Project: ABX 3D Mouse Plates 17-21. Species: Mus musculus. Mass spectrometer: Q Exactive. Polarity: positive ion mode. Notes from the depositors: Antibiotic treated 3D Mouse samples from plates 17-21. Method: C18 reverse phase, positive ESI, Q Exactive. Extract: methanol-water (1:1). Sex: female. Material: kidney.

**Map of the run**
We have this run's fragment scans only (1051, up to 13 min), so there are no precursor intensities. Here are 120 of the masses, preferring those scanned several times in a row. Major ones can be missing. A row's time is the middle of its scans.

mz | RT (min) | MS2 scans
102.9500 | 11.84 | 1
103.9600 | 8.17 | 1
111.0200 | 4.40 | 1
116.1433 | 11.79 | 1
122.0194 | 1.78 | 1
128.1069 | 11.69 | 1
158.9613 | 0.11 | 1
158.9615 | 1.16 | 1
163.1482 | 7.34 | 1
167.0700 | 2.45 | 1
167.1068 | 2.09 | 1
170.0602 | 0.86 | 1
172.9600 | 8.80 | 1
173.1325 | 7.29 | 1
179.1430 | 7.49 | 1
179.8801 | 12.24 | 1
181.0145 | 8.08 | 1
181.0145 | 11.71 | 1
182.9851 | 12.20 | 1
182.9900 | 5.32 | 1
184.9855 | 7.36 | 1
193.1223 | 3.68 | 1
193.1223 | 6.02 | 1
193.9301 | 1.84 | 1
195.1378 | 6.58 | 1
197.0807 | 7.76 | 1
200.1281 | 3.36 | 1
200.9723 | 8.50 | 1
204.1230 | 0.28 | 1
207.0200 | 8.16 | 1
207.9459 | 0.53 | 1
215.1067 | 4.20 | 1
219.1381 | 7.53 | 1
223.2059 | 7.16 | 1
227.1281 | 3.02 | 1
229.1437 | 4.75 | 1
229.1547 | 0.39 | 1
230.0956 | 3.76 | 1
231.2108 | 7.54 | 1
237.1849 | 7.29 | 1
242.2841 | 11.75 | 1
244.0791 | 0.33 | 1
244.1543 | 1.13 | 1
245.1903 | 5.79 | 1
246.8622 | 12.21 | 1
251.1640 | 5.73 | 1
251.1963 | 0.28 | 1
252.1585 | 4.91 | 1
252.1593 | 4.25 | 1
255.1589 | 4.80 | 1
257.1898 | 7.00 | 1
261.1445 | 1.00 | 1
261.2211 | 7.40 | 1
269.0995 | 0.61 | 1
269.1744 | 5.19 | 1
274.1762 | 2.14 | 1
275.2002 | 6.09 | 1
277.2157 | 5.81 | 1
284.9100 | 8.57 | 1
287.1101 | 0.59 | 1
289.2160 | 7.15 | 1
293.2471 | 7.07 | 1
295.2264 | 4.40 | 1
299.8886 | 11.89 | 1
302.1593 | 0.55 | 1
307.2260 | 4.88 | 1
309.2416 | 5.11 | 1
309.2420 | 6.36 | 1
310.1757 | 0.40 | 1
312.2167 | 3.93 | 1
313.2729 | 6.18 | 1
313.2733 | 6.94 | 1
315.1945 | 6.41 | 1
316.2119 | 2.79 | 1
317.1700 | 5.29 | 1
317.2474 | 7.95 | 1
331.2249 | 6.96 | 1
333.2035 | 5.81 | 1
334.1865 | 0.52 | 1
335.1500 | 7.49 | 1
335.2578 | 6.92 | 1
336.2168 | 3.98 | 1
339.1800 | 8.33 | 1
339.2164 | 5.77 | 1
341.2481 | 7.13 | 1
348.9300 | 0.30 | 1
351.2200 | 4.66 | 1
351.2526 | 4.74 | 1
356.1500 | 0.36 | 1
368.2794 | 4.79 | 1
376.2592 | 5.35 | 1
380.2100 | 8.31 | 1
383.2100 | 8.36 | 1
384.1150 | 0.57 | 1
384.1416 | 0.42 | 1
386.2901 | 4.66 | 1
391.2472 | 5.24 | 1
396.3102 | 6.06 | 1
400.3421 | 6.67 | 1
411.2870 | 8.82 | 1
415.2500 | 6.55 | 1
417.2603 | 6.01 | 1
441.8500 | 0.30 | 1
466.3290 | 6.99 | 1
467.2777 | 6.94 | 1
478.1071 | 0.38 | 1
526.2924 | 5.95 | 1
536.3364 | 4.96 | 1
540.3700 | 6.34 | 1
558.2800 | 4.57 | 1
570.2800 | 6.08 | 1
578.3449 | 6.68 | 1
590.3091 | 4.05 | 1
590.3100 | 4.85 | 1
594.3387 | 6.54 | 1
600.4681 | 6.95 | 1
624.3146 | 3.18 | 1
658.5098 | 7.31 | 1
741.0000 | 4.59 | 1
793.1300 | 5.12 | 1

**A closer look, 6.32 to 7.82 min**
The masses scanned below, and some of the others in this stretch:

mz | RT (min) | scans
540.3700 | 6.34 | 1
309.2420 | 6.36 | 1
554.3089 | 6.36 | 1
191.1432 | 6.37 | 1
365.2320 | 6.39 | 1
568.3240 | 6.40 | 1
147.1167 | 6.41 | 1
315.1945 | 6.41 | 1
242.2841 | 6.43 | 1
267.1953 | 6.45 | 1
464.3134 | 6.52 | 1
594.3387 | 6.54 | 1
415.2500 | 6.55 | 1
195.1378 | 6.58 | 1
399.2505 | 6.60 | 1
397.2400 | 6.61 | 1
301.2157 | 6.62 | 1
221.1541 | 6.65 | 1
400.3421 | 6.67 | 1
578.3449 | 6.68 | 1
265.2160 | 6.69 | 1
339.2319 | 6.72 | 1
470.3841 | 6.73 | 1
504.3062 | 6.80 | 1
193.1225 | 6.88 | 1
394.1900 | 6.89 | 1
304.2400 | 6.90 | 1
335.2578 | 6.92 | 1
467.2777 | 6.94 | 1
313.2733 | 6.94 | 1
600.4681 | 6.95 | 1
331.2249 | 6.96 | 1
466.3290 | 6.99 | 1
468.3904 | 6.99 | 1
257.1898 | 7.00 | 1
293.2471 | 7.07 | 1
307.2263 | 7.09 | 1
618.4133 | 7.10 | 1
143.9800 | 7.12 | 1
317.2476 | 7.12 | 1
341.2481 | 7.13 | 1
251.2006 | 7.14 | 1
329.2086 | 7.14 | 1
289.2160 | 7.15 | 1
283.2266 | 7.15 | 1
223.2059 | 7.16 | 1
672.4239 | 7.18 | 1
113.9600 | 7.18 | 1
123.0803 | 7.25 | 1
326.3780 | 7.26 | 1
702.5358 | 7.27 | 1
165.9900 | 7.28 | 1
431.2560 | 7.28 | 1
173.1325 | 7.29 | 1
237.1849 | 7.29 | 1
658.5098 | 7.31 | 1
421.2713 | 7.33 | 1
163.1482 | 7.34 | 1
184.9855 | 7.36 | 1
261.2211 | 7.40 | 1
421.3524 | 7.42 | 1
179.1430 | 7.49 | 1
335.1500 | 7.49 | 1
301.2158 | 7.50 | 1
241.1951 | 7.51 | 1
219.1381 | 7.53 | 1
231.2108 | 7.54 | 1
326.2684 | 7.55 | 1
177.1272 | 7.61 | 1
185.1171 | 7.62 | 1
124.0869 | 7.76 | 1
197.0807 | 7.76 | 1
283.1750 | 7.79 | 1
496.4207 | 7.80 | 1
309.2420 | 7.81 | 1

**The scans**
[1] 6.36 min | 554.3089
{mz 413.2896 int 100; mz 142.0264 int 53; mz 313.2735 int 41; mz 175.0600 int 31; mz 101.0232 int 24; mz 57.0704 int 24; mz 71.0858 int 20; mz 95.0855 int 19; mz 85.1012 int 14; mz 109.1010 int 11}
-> Ion formula C25H49NO10P+; adduct and structure open. Confidence 1.00. Likely class: Glycerophospholipids.
Peak formulas, by exact mass: 413.2896: C23H41O6+; 313.2735: C19H37O3+; 175.0600: C7H11O5+; 142.0264: C2H9NO4P+; 109.1010: C8H13+; 101.0232: C4H5O3+; 95.0855: C7H11+; 85.1012: C6H13+; 71.0858: C5H11+; 57.0704: C4H9+

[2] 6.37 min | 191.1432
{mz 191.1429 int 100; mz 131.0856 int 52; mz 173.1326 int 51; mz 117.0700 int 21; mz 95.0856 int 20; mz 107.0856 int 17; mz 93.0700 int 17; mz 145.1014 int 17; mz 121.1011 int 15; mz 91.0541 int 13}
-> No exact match. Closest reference: b-Caryophyllene oxide, C=C1CCC2OC2(C)CCC2C1CC2(C)C ([M+H]+ 221.1900), shifted by -30.0470 (-C2H6). That gives C13H18O ([M+H]+). The link is tentative.
Peak formulas, by exact mass: 191.1429: C13H19O+ precursor; 173.1326: C13H17+ (loss of H2O); 145.1014: C11H13+ (loss of C2H6O); 131.0856: C10H11+ (loss of C3H8O); 121.1011: C9H13+ (loss of C4H6O); 117.0700: C9H9+ (loss of C4H10O); 107.0856: C8H11+ (loss of C5H8O); 95.0856: C7H11+ (loss of C6H8O); 93.0700: C7H9+ (loss of C6H10O); 91.0541: C7H7+

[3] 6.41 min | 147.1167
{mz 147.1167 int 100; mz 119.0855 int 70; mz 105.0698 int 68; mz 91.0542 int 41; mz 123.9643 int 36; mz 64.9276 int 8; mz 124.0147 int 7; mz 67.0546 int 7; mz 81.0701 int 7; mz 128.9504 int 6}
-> Ion formula C11H15+; adduct and structure open. Confidence 1.00.
Peak formulas, by exact mass: 147.1167: C11H15+ precursor; 119.0855: C9H11+ (loss of C2H4); 105.0698: C8H9+ (loss of C3H6); 91.0542: C7H7+ (loss of C4H8); 81.0701: C6H9+ (loss of C5H6); 67.0546: C5H7+ (loss of C6H8)

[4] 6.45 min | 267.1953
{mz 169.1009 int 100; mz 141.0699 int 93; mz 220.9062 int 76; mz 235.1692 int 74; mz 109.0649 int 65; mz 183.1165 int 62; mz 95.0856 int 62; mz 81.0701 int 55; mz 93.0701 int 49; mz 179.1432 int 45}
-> Ion formula C16H27O3+; adduct and structure open. Confidence 0.98.
Peak formulas, by exact mass: 235.1692: C15H23O2+ (loss of CH4O); 183.1165: C14H15+; 179.1432: C12H19O+ (loss of C4H8O2); 169.1009: C13H13+; 141.0699: C11H9+; 109.0649: C7H9O+; 95.0856: C7H11+; 93.0701: C7H9+; 81.0701: C6H9+

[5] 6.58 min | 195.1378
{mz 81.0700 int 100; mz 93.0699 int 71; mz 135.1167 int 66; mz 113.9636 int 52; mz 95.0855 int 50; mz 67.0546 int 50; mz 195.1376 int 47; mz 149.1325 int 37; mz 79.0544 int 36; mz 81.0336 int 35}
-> Ion formula C12H19O2+; adduct and structure open. Confidence 1.00.
Peak formulas, by exact mass: 195.1376: C12H19O2+ precursor; 149.1325: C11H17+ (loss of CH2O2); 135.1167: C10H15+ (loss of C2H4O2); 95.0855: C7H11+; 93.0699: C7H9+; 81.0700: C6H9+; 81.0336: C5H5O+; 79.0544: C6H7+; 67.0546: C5H7+

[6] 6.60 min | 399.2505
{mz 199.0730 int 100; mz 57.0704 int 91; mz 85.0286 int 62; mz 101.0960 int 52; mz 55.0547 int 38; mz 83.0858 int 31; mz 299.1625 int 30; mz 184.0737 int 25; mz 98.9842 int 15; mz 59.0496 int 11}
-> Ion formula C18H40O7P+; adduct and structure open. Confidence 0.99. Likely class: Organic phosphoric acids and derivatives.
Peak formulas, by exact mass: 299.1625: C12H28O6P+; 199.0730: C6H16O5P+; 101.0960: C6H13O+; 98.9842: H4O4P+; 85.0286: C4H5O2+; 83.0858: C6H11+; 59.0496: C3H7O+; 57.0704: C4H9+; 55.0547: C4H7+

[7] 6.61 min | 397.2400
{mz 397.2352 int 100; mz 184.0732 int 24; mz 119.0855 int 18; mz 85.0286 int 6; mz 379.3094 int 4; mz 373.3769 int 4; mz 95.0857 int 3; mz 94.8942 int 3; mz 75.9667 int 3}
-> By mass alone: 119.0855 C9H11+, 95.0857 C7H11+, 85.0286 C4H5O2+. Ranked ion formulas (unconfirmed): C22H37O4S+ 0.39. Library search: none.

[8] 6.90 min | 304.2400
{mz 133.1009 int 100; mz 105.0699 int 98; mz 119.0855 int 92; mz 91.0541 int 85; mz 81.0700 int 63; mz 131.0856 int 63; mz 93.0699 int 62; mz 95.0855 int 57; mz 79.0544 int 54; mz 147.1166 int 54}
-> By mass alone: 147.1166 C11H15+, 133.1009 C10H13+, 131.0856 C10H11+, 119.0855 C9H11+, 105.0699 C8H9+, 95.0855 C7H11+, 93.0699 C7H9+, 91.0541 C7H7+, 81.0700 C6H9+, 79.0544 C6H7+. Commonly read as 91.0541 (benzyl or tropylium), though other structures fit. Formula: undetermined. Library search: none.

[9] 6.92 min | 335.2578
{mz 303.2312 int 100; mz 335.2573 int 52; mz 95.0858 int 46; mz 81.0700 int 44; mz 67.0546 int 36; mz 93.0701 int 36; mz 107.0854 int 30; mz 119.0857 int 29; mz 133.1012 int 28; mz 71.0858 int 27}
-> Level 3: related to FA 20:4, with +CH2O (+30.0106 Da). That gives C21H34O3 ([M+H]+). Treat the relationship as a lead only.
Peak formulas, by exact mass: 335.2573: C21H35O3+ precursor; 133.1012: C10H13+; 119.0857: C9H11+; 107.0854: C8H11+; 95.0858: C7H11+; 93.0701: C7H9+; 81.0700: C6H9+; 71.0858: C5H11+; 67.0546: C5H7+

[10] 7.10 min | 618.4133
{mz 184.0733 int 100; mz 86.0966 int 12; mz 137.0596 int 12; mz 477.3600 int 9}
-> [M+H]+ of PC 24:2, C32H60NO8P (rule-based lipid annotation).
Peak formulas, by exact mass: 184.0733: C5H15NO4P+; 137.0596: C8H9O2+; 86.0966: C5H12N+

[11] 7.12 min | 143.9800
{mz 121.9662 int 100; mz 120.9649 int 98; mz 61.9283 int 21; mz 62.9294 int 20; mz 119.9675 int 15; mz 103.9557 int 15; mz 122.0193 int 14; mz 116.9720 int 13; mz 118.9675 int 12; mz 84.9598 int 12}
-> Reads as inorganic or metal-containing ion. Confidence 0.80.

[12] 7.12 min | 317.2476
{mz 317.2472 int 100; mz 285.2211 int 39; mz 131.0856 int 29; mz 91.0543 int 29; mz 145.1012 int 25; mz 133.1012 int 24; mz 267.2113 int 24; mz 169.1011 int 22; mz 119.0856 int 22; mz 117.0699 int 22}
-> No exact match. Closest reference: FA 20:4;O ([M+H-H2O]+ 303.2319), shifted by +14.0157 (+CH2). Ion formula C21H33O2+. Reads as one more CH2 (methylated form or homolog). The scaffold is a hypothesis.
Peak formulas, by exact mass: 317.2472: C21H33O2+ precursor; 285.2211: C20H29O+ (loss of CH4O); 267.2113: C20H27+; 169.1011: C13H13+; 145.1012: C11H13+; 133.1012: C10H13+; 131.0856: C10H11+; 119.0856: C9H11+; 117.0699: C9H9+; 91.0543: C7H7+

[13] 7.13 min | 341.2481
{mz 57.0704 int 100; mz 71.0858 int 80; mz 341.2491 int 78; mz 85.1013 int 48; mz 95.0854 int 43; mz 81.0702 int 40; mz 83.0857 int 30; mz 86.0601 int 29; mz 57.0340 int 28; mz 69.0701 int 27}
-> Tentative composition C23H33O2+. Confidence 0.57.
Peak formulas, by exact mass: 341.2491: C23H33O2+ precursor; 95.0854: C7H11+; 85.1013: C6H13+; 83.0857: C6H11+; 81.0702: C6H9+; 71.0858: C5H11+; 69.0701: C5H9+; 57.0704: C4H9+; 57.0340: C3H5O+

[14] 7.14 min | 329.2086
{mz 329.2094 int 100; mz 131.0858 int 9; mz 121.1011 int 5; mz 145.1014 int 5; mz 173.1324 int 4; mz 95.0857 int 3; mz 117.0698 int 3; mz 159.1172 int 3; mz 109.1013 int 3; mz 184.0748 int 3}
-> By mass alone: 173.1324 C13H17+, 159.1172 C12H15+, 145.1014 C11H13+, 131.0858 C10H11+, 121.1011 C9H13+, 117.0698 C9H9+, 109.1013 C8H13+, 95.0857 C7H11+. Ranked ion formulas (unconfirmed): C19H30NaO3+ 0.10. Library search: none.

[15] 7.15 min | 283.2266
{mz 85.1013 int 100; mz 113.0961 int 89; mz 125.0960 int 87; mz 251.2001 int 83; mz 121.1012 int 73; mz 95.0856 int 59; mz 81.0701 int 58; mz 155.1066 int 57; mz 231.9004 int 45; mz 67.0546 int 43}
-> A weak lead: FA 16:2;O methyl ester, C17H30O3, [M+H]+. Confidence 0.60.
Peak formulas, by exact mass: 251.2001: C16H27O2+ (loss of CH4O); 155.1066: C9H15O2+; 125.0960: C8H13O+; 121.1012: C9H13+; 113.0961: C7H13O+; 95.0856: C7H11+; 85.1013: C6H13+; 81.0701: C6H9+; 67.0546: C5H7+

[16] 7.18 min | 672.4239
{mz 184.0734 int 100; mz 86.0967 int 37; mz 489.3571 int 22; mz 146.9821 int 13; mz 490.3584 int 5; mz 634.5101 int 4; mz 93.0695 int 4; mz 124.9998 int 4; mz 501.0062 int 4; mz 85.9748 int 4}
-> Tentative composition C33H64NNaO9P+. Confidence 0.63.
Peak formulas, by exact mass: 489.3571: C30H49O5+; 146.9821: C2H5NaO4P+; 86.0967: C5H12N+

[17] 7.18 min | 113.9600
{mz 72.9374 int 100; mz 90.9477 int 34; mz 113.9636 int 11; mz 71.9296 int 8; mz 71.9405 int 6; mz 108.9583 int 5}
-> Reads as inorganic or metal-containing ion. Confidence 0.80.

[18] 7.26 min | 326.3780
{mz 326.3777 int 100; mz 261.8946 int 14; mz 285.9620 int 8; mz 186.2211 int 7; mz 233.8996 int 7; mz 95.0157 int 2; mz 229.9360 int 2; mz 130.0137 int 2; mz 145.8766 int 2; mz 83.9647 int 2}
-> Tentative composition C22H48N+. A better scan would help confirm this.

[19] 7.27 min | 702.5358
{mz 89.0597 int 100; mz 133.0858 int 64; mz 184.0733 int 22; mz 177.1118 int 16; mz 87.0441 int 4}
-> C35H76NO12+; most likely C35H72O12 as [M+NH4]+. No structure assigned. Confidence 0.84. Likely class: Organooxygen compounds.
Chance of each structure for C35H72O12 [M+NH4]+: CCCCCCCCCCCCCOCCOCCOCCOCCOCCOCCOCCOCCOCCOCCOCCO, p=46%; CC(C)CCCCCCCCCCOCCOCCOCCOCCOCCOCCOCCOCCOCCOCCOCCO, p=4%; none of these, p=50%
Peak formulas, by exact mass: 177.1118: C8H17O4+; 133.0858: C6H13O3+; 89.0597: C4H9O2+

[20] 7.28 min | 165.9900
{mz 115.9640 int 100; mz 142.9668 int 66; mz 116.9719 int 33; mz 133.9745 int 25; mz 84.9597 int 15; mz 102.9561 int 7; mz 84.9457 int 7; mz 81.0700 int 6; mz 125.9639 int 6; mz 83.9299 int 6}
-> Reads as inorganic or metal-containing ion. Confidence 0.80.

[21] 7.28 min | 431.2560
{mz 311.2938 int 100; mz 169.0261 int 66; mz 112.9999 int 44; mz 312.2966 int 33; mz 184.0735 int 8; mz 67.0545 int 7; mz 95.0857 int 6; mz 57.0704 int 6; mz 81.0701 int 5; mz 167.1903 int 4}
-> By mass alone: 95.0857 C7H11+, 67.0545 C5H7+, 57.0704 C4H9+. Ranked ion formulas (unconfirmed): C22H40O6P+ 0.39. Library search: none.

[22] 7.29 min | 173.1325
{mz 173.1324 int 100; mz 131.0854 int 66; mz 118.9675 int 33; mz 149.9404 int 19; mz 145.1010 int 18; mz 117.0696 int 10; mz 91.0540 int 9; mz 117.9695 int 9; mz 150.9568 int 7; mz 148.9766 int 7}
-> Ion formula C13H17+; adduct and structure open. A better scan would help confirm this. Confidence 0.96.
Peak formulas, by exact mass: 173.1324: C13H17+ precursor; 145.1010: C11H13+ (loss of C2H4); 131.0854: C10H11+ (loss of C3H6); 117.0696: C9H9+ (loss of C4H8); 91.0540: C7H7+ (loss of C6H10)

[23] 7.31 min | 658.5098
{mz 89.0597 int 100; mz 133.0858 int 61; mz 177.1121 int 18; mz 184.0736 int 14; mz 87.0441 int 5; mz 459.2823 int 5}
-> C33H72NO11+; most likely C33H68O11 as [M+NH4]+. No structure assigned. Confidence 0.78. Likely class: Organooxygen compounds.
Chance of each structure for C33H68O11 [M+NH4]+: C13-Alcohol-10-ethoxylate, CCCCCCCCCCCCCOCCOCCOCCOCCOCCOCCOCCOCCOCCOCCO, p=23%; CCCCCCCCCCCC(C)OCCOCCOCCOCCOCCOCCOCCOCCOCCOCCO, p=20%; CC(C)CCCCCCCCCCOCCOCCOCCOCCOCCOCCOCCOCCOCCOCCO, p=5%; none of these, p=52%
Peak formulas, by exact mass: 177.1121: C8H17O4+; 133.0858: C6H13O3+; 89.0597: C4H9O2+; 87.0441: C4H7O2+

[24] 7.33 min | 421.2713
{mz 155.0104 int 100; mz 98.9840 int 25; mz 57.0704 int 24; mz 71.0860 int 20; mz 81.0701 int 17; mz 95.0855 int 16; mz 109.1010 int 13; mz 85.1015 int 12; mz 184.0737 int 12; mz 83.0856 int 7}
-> Tentative composition C21H42O6P+. Confidence 0.74. Likely class: Glycerophospholipids.
Chance of each structure for C21H41O6P [M+H]+: CPA(18:0/0:0), CCCCCCCCCCCCCCCCCC(=O)OCC1COP(=O)(O)O1, p=41%; none of these, p=59%
Peak formulas, by exact mass: 155.0104: C3H8O5P+; 109.1010: C8H13+; 98.9840: H4O4P+; 95.0855: C7H11+; 85.1015: C6H13+; 83.0856: C6H11+; 81.0701: C6H9+; 71.0860: C5H11+; 57.0704: C4H9+

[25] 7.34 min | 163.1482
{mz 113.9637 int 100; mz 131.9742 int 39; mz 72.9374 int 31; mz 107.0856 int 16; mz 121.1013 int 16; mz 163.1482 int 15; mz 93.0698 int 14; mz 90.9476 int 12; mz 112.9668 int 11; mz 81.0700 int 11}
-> Ion formula C12H19+; adduct and structure open. A better scan would help confirm this. Much of the strong signal is not assigned to this ion.

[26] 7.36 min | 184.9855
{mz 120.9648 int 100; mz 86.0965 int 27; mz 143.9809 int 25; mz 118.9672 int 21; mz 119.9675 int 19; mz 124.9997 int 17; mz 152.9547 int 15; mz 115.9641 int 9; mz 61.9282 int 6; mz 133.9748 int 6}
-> Reads as inorganic or metal-containing ion. Confidence 0.80.

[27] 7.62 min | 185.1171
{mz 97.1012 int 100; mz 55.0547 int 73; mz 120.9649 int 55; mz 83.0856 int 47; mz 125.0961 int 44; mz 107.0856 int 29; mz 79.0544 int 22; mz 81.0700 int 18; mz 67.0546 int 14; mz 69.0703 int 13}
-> Ion formula C10H17O3+; adduct and structure open. Confidence 1.00.
Peak formulas, by exact mass: 125.0961: C8H13O+ (loss of C2H4O2); 107.0856: C8H11+ (loss of C2H6O3); 97.1012: C7H13+ (loss of C3H4O3); 83.0856: C6H11+; 81.0700: C6H9+; 79.0544: C6H7+; 69.0703: C5H9+; 67.0546: C5H7+; 55.0547: C4H7+

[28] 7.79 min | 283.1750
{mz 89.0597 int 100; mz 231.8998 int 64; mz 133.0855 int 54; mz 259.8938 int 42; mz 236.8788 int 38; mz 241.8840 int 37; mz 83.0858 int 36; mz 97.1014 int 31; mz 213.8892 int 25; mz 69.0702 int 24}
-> Ion formula C12H27O7+; adduct and structure open. May be an in-source fragment. Confidence 0.99.
Peak formulas, by exact mass: 133.0855: C6H13O3+; 97.1014: C7H13+; 89.0597: C4H9O2+; 83.0858: C6H11+; 69.0702: C5H9+

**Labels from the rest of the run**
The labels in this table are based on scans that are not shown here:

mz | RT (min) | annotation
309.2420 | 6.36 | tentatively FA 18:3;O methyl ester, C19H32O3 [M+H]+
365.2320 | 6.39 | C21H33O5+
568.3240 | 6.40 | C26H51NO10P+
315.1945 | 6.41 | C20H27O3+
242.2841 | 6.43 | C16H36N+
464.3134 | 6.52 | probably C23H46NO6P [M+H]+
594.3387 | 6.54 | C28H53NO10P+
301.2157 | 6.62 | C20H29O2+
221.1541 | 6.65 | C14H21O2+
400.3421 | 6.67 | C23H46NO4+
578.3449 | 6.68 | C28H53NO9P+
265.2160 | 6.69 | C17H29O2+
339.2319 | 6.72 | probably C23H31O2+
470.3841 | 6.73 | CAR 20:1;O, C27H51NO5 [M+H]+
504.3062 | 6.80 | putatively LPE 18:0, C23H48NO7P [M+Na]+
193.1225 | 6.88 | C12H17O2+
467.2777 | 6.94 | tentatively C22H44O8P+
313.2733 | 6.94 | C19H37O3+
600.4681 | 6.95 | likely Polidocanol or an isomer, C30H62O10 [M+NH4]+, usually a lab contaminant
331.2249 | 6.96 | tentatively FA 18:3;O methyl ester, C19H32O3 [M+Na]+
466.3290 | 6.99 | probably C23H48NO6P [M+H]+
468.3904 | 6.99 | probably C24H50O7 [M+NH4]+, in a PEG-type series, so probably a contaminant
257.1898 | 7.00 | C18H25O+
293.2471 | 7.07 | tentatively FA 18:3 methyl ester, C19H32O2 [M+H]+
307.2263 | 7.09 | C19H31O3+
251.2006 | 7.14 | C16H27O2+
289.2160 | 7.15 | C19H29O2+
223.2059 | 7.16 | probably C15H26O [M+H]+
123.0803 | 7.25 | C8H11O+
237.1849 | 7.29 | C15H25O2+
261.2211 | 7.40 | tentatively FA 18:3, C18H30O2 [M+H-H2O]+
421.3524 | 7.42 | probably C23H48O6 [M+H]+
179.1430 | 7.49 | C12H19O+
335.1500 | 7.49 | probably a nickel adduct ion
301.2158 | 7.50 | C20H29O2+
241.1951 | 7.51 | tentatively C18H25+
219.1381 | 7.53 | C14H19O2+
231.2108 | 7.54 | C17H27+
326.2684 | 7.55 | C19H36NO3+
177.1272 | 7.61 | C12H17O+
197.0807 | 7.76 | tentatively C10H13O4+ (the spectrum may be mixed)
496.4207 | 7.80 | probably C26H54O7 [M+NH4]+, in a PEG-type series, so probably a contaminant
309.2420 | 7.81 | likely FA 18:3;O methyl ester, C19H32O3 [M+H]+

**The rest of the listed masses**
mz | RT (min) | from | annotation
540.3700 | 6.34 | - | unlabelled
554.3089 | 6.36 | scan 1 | C25H49NO10P+
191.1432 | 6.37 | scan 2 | probably C13H18O [M+H]+
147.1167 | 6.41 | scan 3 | C11H15+
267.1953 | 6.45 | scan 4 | C16H27O3+
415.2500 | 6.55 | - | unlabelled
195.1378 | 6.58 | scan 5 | C12H19O2+
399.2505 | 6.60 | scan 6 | C18H40O7P+
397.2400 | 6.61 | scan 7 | unlabelled
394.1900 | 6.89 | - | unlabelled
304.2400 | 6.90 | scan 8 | unlabelled
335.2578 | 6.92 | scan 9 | probably C21H34O3 [M+H]+
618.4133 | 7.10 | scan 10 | PC 24:2, C32H60NO8P [M+H]+
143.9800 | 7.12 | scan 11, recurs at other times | probably an inorganic or metal-containing ion (perhaps background, or a peak's tail)
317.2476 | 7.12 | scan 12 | C21H33O2+
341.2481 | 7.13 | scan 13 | tentatively C23H33O2+
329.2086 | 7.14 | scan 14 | unlabelled
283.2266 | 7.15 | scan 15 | tentatively FA 16:2;O methyl ester, C17H30O3 [M+H]+
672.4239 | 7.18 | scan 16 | tentatively C33H64NNaO9P+
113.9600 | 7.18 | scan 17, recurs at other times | probably an inorganic or metal-containing ion (perhaps background, or a peak's tail)
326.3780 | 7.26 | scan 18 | tentatively C22H48N+
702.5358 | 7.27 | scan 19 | probably C35H72O12 [M+NH4]+
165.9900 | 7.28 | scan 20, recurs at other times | probably an inorganic or metal-containing ion (perhaps background, or a peak's tail)
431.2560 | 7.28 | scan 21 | unlabelled
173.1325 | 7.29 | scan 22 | probably C13H17+
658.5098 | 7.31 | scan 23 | probably C33H68O11 [M+NH4]+
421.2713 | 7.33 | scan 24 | tentatively C21H42O6P+
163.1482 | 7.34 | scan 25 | probably C12H19+ (the spectrum may be mixed)
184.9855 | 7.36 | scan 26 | probably an inorganic or metal-containing ion
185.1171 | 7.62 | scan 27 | C10H17O3+
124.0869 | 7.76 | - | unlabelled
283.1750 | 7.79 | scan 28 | C12H27O7+